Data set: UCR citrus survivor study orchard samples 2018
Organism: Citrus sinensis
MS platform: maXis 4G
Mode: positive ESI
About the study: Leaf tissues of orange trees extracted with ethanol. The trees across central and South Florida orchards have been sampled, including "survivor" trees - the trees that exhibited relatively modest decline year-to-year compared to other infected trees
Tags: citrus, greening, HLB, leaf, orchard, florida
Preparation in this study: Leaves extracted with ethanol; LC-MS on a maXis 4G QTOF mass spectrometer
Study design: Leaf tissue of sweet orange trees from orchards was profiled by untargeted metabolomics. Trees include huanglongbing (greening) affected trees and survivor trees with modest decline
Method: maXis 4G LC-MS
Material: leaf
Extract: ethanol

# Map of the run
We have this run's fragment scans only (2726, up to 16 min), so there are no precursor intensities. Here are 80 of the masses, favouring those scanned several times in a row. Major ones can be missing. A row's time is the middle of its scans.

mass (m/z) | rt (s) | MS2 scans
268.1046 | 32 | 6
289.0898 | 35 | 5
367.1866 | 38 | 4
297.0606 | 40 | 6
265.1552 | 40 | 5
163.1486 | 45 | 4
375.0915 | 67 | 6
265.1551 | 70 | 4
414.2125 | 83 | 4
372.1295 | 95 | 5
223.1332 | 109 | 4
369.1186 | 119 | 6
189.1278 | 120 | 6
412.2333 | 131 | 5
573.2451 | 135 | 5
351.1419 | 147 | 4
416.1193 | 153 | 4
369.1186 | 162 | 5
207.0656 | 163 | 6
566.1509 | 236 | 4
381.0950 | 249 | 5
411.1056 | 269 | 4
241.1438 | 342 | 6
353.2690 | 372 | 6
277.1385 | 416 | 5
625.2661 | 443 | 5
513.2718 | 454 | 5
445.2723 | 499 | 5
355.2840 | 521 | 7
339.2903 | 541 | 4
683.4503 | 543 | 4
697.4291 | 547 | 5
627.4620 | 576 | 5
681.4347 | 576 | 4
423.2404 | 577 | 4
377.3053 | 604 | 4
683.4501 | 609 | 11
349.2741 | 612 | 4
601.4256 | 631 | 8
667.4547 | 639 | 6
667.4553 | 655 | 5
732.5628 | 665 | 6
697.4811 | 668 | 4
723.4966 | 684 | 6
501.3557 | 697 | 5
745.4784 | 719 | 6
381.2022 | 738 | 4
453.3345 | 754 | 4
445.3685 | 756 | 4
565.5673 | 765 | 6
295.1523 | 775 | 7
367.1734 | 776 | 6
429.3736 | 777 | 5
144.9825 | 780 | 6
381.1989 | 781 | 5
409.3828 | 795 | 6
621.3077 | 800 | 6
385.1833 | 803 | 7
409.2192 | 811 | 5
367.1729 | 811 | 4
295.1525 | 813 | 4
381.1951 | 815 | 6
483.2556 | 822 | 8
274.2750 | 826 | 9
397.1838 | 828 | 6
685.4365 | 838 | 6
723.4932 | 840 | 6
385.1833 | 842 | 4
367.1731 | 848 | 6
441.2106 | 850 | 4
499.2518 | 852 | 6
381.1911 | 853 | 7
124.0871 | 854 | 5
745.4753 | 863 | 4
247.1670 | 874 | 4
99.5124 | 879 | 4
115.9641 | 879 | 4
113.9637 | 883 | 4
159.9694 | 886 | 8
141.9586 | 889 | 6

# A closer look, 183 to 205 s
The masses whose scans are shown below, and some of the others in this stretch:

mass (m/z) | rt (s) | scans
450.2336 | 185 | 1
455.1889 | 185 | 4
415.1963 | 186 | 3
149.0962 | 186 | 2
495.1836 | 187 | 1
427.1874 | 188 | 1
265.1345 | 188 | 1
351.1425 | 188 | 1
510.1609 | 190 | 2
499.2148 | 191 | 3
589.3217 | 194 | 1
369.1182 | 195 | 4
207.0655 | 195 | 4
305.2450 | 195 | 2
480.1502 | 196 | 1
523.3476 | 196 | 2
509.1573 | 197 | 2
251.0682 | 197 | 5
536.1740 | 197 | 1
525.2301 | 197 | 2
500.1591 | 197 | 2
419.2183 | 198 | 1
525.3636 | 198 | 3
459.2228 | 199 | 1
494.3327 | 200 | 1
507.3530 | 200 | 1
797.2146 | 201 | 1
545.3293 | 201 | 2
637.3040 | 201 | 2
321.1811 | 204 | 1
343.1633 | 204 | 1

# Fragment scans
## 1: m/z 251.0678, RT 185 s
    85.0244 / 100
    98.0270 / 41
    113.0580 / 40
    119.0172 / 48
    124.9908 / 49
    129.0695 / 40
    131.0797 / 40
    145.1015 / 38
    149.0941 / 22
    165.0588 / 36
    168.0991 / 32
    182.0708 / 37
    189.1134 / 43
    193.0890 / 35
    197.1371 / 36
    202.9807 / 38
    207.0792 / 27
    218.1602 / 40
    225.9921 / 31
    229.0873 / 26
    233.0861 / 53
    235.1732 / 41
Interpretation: Fragments with one fitting formula: 129.0695 C10H9+.

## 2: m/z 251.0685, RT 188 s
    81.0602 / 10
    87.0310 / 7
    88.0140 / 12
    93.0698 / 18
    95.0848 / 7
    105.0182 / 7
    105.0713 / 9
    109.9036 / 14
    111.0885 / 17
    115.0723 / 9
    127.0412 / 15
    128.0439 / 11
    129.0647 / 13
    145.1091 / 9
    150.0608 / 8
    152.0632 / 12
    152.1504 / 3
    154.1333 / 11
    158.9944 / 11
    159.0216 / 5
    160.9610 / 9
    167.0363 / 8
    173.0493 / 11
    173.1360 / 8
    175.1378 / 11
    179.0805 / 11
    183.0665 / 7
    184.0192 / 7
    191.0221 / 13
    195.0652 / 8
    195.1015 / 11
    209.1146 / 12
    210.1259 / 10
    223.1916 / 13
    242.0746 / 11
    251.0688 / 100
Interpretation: Fragments with one fitting formula: 105.0182 C3H5O4+, 93.0698 C7H9+.

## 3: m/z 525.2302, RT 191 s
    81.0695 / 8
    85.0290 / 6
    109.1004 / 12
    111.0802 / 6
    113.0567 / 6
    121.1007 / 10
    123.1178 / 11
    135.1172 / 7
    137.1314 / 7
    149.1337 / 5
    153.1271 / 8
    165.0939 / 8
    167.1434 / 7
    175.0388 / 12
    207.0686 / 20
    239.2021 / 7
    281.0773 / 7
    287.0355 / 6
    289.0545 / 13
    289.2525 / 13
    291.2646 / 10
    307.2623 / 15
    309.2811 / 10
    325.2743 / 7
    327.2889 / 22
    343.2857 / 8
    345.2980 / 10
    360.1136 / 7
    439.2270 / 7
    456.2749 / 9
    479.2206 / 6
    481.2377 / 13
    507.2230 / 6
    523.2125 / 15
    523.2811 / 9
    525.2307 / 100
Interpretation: Best ion formula, uncertain: C24H38NaO11+. A better scan would help confirm this.

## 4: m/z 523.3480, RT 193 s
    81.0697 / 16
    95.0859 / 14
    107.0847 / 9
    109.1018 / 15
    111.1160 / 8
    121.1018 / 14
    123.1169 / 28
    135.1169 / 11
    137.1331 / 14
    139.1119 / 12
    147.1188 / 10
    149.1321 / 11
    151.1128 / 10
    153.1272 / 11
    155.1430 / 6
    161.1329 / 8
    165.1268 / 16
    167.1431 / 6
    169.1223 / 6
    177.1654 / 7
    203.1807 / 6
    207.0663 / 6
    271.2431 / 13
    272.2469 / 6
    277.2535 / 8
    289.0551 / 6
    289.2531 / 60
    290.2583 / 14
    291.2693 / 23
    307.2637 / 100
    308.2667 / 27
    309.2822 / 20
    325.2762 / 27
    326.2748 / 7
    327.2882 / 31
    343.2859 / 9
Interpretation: Fragments with one fitting formula: 169.1223 C10H17O2+, 167.1431 C11H19O+, 161.1329 C12H17+, 155.1430 C10H19O+, 153.1272 C10H17O+, 149.1321 C11H17+, 139.1119 C9H15O+, 137.1331 C10H17+, 135.1169 C10H15+, 123.1169 C9H15+, 121.1018 C9H13+, 109.1018 C8H13+, 95.0859 C7H11+, 81.0697 C6H9+.

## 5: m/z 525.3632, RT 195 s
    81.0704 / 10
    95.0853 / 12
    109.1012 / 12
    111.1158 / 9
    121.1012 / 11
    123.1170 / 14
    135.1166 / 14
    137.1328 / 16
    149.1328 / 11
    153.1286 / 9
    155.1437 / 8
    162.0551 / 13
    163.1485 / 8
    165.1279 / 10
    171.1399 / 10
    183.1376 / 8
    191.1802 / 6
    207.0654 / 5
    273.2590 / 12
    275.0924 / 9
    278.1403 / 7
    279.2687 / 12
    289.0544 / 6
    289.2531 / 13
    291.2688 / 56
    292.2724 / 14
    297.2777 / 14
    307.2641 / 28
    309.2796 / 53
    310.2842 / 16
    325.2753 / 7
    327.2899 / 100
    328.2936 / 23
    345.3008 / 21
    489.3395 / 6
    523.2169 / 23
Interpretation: Ion C26H53O10+, likely [M+H]+ of C26H52O10; structure open.

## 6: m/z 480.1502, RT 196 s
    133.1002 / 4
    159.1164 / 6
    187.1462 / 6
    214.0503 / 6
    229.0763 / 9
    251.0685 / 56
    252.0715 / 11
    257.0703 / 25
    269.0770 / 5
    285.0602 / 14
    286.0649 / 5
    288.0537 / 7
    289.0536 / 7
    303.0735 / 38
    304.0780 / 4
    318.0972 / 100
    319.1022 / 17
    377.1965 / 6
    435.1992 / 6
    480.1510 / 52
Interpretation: Ion C22H26NO11+, likely [M+H]+ of C22H25NO11; structure open.
Peak assignments: 159.1164: C12H15+; 214.0503: C12H8NO3+; 285.0602: C12H13O8+; 303.0735: C15H13NO6+•; 318.0972: C16H16NO6+; 480.1510: precursor

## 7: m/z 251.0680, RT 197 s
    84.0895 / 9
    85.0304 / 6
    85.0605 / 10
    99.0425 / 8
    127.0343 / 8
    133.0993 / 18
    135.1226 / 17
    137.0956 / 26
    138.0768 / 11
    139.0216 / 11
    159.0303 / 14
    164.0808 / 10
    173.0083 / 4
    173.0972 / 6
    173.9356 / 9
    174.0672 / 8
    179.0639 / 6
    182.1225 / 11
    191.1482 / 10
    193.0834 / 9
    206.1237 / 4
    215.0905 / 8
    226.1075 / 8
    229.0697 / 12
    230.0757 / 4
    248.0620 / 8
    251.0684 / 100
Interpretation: Precursor loses HCl to 215.0905.

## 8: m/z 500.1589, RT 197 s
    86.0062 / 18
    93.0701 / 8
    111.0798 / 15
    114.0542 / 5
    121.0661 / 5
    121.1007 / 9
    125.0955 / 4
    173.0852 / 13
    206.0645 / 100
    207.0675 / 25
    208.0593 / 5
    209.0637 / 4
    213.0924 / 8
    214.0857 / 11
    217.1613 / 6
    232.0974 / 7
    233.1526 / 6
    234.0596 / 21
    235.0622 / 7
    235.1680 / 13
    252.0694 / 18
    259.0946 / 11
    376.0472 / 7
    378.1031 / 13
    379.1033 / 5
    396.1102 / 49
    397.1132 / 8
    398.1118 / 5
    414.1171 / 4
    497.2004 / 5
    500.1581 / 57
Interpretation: Fragments with one fitting formula: 121.1007 C9H13+, 93.0701 C7H9+.

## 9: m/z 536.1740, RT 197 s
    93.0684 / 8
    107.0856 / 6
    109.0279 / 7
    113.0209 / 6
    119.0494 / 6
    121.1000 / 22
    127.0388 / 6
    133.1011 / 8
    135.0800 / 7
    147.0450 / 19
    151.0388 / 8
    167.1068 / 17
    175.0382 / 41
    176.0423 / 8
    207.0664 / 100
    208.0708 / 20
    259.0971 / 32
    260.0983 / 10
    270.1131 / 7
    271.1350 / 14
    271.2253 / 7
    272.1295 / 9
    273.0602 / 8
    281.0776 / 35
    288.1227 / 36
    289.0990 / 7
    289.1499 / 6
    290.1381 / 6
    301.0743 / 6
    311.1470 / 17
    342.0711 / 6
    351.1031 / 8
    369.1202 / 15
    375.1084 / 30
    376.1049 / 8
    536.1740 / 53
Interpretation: Best ion formula, uncertain: C23H31NNaO12+. A better scan would help confirm this.
Peak assignments: 107.0856: C8H11+; 109.0279: C6H5O2+; 113.0209: C3H6NaO3+; 119.0494: C8H7O+; 127.0388: C6H7O3+; 133.1011: C10H13+; 135.0800: C9H11O+; 147.0450: C9H7O2+; 151.0388: C8H7O3+; 167.1068: C10H15O2+; 207.0664: C11H11O4+; 259.0971: C15H15O4+; 270.1131: C16H16NO3+; 271.1350: C20H17N+•; 272.1295: C16H18NO3+; 273.0602: C11H13O8+; 281.0776: C15H14NaO4+; 288.1227: C16H18NO4+; 290.1381: C16H20NO4+; 311.1470: C14H24NaO6+; 369.1202: C20H19NO6+•; 375.1084: C19H19O8+; 536.1740: precursor

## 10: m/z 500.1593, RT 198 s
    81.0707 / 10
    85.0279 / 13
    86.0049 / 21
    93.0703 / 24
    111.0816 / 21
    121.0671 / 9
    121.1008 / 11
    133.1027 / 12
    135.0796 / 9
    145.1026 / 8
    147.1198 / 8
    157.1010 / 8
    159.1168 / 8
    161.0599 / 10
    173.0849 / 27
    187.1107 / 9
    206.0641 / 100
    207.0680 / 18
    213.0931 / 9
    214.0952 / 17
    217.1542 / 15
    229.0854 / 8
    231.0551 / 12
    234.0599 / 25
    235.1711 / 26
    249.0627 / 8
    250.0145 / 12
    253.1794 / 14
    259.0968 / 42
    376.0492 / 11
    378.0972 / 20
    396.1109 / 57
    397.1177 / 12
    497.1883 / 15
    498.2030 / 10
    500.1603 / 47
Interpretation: Fragments with one fitting formula: 159.1168 C12H15+, 157.1010 C12H13+, 121.1008 C9H13+, 93.0703 C7H9+, 85.0279 C4H5O2+.

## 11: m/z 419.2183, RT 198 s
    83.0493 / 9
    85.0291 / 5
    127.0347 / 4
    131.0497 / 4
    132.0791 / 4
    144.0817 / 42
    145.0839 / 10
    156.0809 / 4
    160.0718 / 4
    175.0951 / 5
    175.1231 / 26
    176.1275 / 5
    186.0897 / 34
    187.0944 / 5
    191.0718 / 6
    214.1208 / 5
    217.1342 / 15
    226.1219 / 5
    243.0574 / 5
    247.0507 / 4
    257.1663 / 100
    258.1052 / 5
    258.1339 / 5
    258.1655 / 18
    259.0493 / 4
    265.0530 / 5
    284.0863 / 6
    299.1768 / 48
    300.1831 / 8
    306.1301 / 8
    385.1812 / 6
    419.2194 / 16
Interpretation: Ion C22H31N2O6+, likely [M+H]+ of C22H30N2O6; structure open.
Peak assignments: 83.0493: C5H7O+; 85.0291: C4H5O2+; 131.0497: C9H7O+; 144.0817: C10H10N+; 156.0809: C11H10N+; 175.1231: C11H15N2+; 217.1342: C13H17N2O+; 258.1339: C12H20NO5+; 299.1768: C18H23N2O2+; 419.2194: precursor
Ranked candidates for C22H30N2O6 [M+H]+: CC(C)=CC(=O)N(C)CCc1cn(C2OC(CO)C(O)C(O)C2O)c2ccccc12 (in silico) 0.16; none of these 0.84

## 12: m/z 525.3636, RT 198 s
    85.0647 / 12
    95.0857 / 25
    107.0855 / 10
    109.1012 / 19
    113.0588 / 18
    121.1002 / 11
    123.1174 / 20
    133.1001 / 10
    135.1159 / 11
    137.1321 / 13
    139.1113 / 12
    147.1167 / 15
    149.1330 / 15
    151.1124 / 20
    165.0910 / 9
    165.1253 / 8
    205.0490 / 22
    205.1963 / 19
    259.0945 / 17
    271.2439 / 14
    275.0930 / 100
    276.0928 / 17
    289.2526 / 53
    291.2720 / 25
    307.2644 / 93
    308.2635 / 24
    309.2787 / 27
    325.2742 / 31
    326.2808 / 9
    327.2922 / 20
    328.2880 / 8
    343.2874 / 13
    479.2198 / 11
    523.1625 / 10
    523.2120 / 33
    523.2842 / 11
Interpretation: Best ion formula, uncertain: C26H53O10+. A better scan would help confirm this.

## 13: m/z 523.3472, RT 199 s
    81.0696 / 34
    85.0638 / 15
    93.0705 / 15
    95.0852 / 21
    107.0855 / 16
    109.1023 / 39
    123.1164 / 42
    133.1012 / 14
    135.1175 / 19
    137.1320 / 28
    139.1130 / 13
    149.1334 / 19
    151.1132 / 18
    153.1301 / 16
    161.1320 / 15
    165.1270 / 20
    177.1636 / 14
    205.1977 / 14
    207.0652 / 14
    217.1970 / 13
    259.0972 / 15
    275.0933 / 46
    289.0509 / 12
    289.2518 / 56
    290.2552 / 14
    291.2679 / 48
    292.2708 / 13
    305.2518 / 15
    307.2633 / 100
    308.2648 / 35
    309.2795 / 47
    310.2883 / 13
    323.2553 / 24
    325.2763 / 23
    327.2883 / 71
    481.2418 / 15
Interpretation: Fragments with one fitting formula: 161.1320 C12H17+, 137.1320 C10H17+, 135.1175 C10H15+, 133.1012 C10H13+, 123.1164 C9H15+, 107.0855 C8H11+, 95.0852 C7H11+, 93.0705 C7H9+, 81.0696 C6H9+.

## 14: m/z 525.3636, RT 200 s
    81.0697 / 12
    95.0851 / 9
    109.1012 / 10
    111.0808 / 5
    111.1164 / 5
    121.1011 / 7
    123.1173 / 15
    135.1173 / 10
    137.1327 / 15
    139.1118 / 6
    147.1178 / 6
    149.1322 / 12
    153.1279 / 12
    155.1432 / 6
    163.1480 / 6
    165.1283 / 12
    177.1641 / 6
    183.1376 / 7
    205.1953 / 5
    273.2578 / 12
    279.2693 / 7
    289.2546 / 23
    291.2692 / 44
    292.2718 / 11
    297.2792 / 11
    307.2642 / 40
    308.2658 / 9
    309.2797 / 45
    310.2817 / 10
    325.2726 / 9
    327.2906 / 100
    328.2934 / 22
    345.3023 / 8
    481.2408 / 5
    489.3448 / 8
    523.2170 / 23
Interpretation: Ion C26H53O10+, likely [M+H]+ of C26H52O10; structure open.
Peak assignments: 81.0697: C6H9+; 95.0851: C7H11+; 109.1012: C8H13+; 111.0808: C7H11O+; 111.1164: C8H15+; 121.1011: C9H13+; 123.1173: C9H15+; 135.1173: C10H15+; 137.1327: C10H17+; 139.1118: C9H15O+; 147.1178: C11H15+; 149.1322: C11H17+; 153.1279: C10H17O+; 155.1432: C10H19O+; 163.1480: C12H19+; 165.1283: C11H17O+; 177.1641: C13H21+; 183.1376: C11H19O2+; 205.1953: C15H25+; 273.2578: C20H33+; 279.2693: C19H35O+; 297.2792: C19H37O2+; 327.2906: C20H39O3+

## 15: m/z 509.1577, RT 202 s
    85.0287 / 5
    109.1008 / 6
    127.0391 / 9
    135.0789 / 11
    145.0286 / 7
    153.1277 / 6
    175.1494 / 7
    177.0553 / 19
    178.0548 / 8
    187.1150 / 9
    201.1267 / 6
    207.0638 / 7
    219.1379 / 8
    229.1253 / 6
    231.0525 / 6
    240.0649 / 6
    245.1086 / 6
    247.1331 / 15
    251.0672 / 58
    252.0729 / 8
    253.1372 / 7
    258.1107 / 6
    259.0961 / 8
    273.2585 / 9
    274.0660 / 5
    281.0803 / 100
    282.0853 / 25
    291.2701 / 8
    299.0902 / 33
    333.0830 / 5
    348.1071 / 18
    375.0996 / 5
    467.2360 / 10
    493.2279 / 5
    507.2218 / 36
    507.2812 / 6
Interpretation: Fragments with one fitting formula: 153.1277 C10H17O+, 127.0391 C6H7O3+, 109.1008 C8H13+, 85.0287 C4H5O2+.

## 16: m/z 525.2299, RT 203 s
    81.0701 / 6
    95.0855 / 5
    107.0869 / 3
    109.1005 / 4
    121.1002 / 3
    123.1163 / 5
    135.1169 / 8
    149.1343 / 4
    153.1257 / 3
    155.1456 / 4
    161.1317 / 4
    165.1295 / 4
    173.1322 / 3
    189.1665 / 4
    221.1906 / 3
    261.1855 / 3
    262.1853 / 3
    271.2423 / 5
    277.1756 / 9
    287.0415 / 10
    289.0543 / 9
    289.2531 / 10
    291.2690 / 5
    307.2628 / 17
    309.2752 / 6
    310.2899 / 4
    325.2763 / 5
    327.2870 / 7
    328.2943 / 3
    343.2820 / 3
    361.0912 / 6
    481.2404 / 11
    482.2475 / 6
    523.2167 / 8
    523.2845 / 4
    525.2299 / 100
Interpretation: Best ion formula, uncertain: C24H38NaO11+. A better scan would help confirm this.

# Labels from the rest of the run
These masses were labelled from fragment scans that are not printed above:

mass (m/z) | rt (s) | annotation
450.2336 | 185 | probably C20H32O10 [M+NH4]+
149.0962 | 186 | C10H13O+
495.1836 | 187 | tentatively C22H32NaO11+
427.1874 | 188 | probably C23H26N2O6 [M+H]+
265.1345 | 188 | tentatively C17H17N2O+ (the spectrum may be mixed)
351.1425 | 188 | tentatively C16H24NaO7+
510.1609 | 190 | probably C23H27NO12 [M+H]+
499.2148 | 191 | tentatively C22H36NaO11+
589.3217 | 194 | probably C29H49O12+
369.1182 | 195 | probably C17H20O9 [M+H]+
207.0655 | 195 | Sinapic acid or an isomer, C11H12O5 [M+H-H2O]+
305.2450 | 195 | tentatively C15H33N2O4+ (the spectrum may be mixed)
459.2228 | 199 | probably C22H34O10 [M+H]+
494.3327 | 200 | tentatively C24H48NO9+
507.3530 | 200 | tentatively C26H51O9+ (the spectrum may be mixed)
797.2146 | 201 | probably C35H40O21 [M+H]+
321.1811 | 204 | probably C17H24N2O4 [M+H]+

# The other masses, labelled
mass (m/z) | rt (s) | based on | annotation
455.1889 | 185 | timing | probably [M+Na]+ of the molecule that gives 450.2336 (C20H32O10)
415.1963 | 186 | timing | probably [M+H-H2O]+ of the molecule that gives 450.2336 (C20H32O10)
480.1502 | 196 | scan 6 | probably C22H25NO11 [M+H]+
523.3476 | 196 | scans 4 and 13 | unlabelled
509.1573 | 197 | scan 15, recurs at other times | unlabelled (perhaps background, or a peak's tail)
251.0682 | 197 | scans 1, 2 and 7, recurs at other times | unlabelled (perhaps background, or a peak's tail)
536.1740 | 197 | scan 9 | tentatively C23H31NNaO12+
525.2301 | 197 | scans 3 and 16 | tentatively C24H38NaO11+
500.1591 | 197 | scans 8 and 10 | unlabelled
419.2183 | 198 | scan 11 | probably C22H30N2O6 [M+H]+
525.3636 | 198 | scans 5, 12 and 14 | probably C26H52O10 [M+H]+
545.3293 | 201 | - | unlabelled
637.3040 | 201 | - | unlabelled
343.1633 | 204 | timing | probably [M+Na]+ of the molecule that gives 321.1811 (C17H24N2O4)

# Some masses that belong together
- At 185 s, 3 masses probably come from one molecule, C20H32O10: 450.2336 [M+NH4]+, 455.1889 [M+Na]+ and 415.1963 [M+H-H2O]+.
- At 204 s, 2 masses probably come from one molecule, C17H24N2O4: 321.1811 [M+H]+ and 343.1633 [M+Na]+.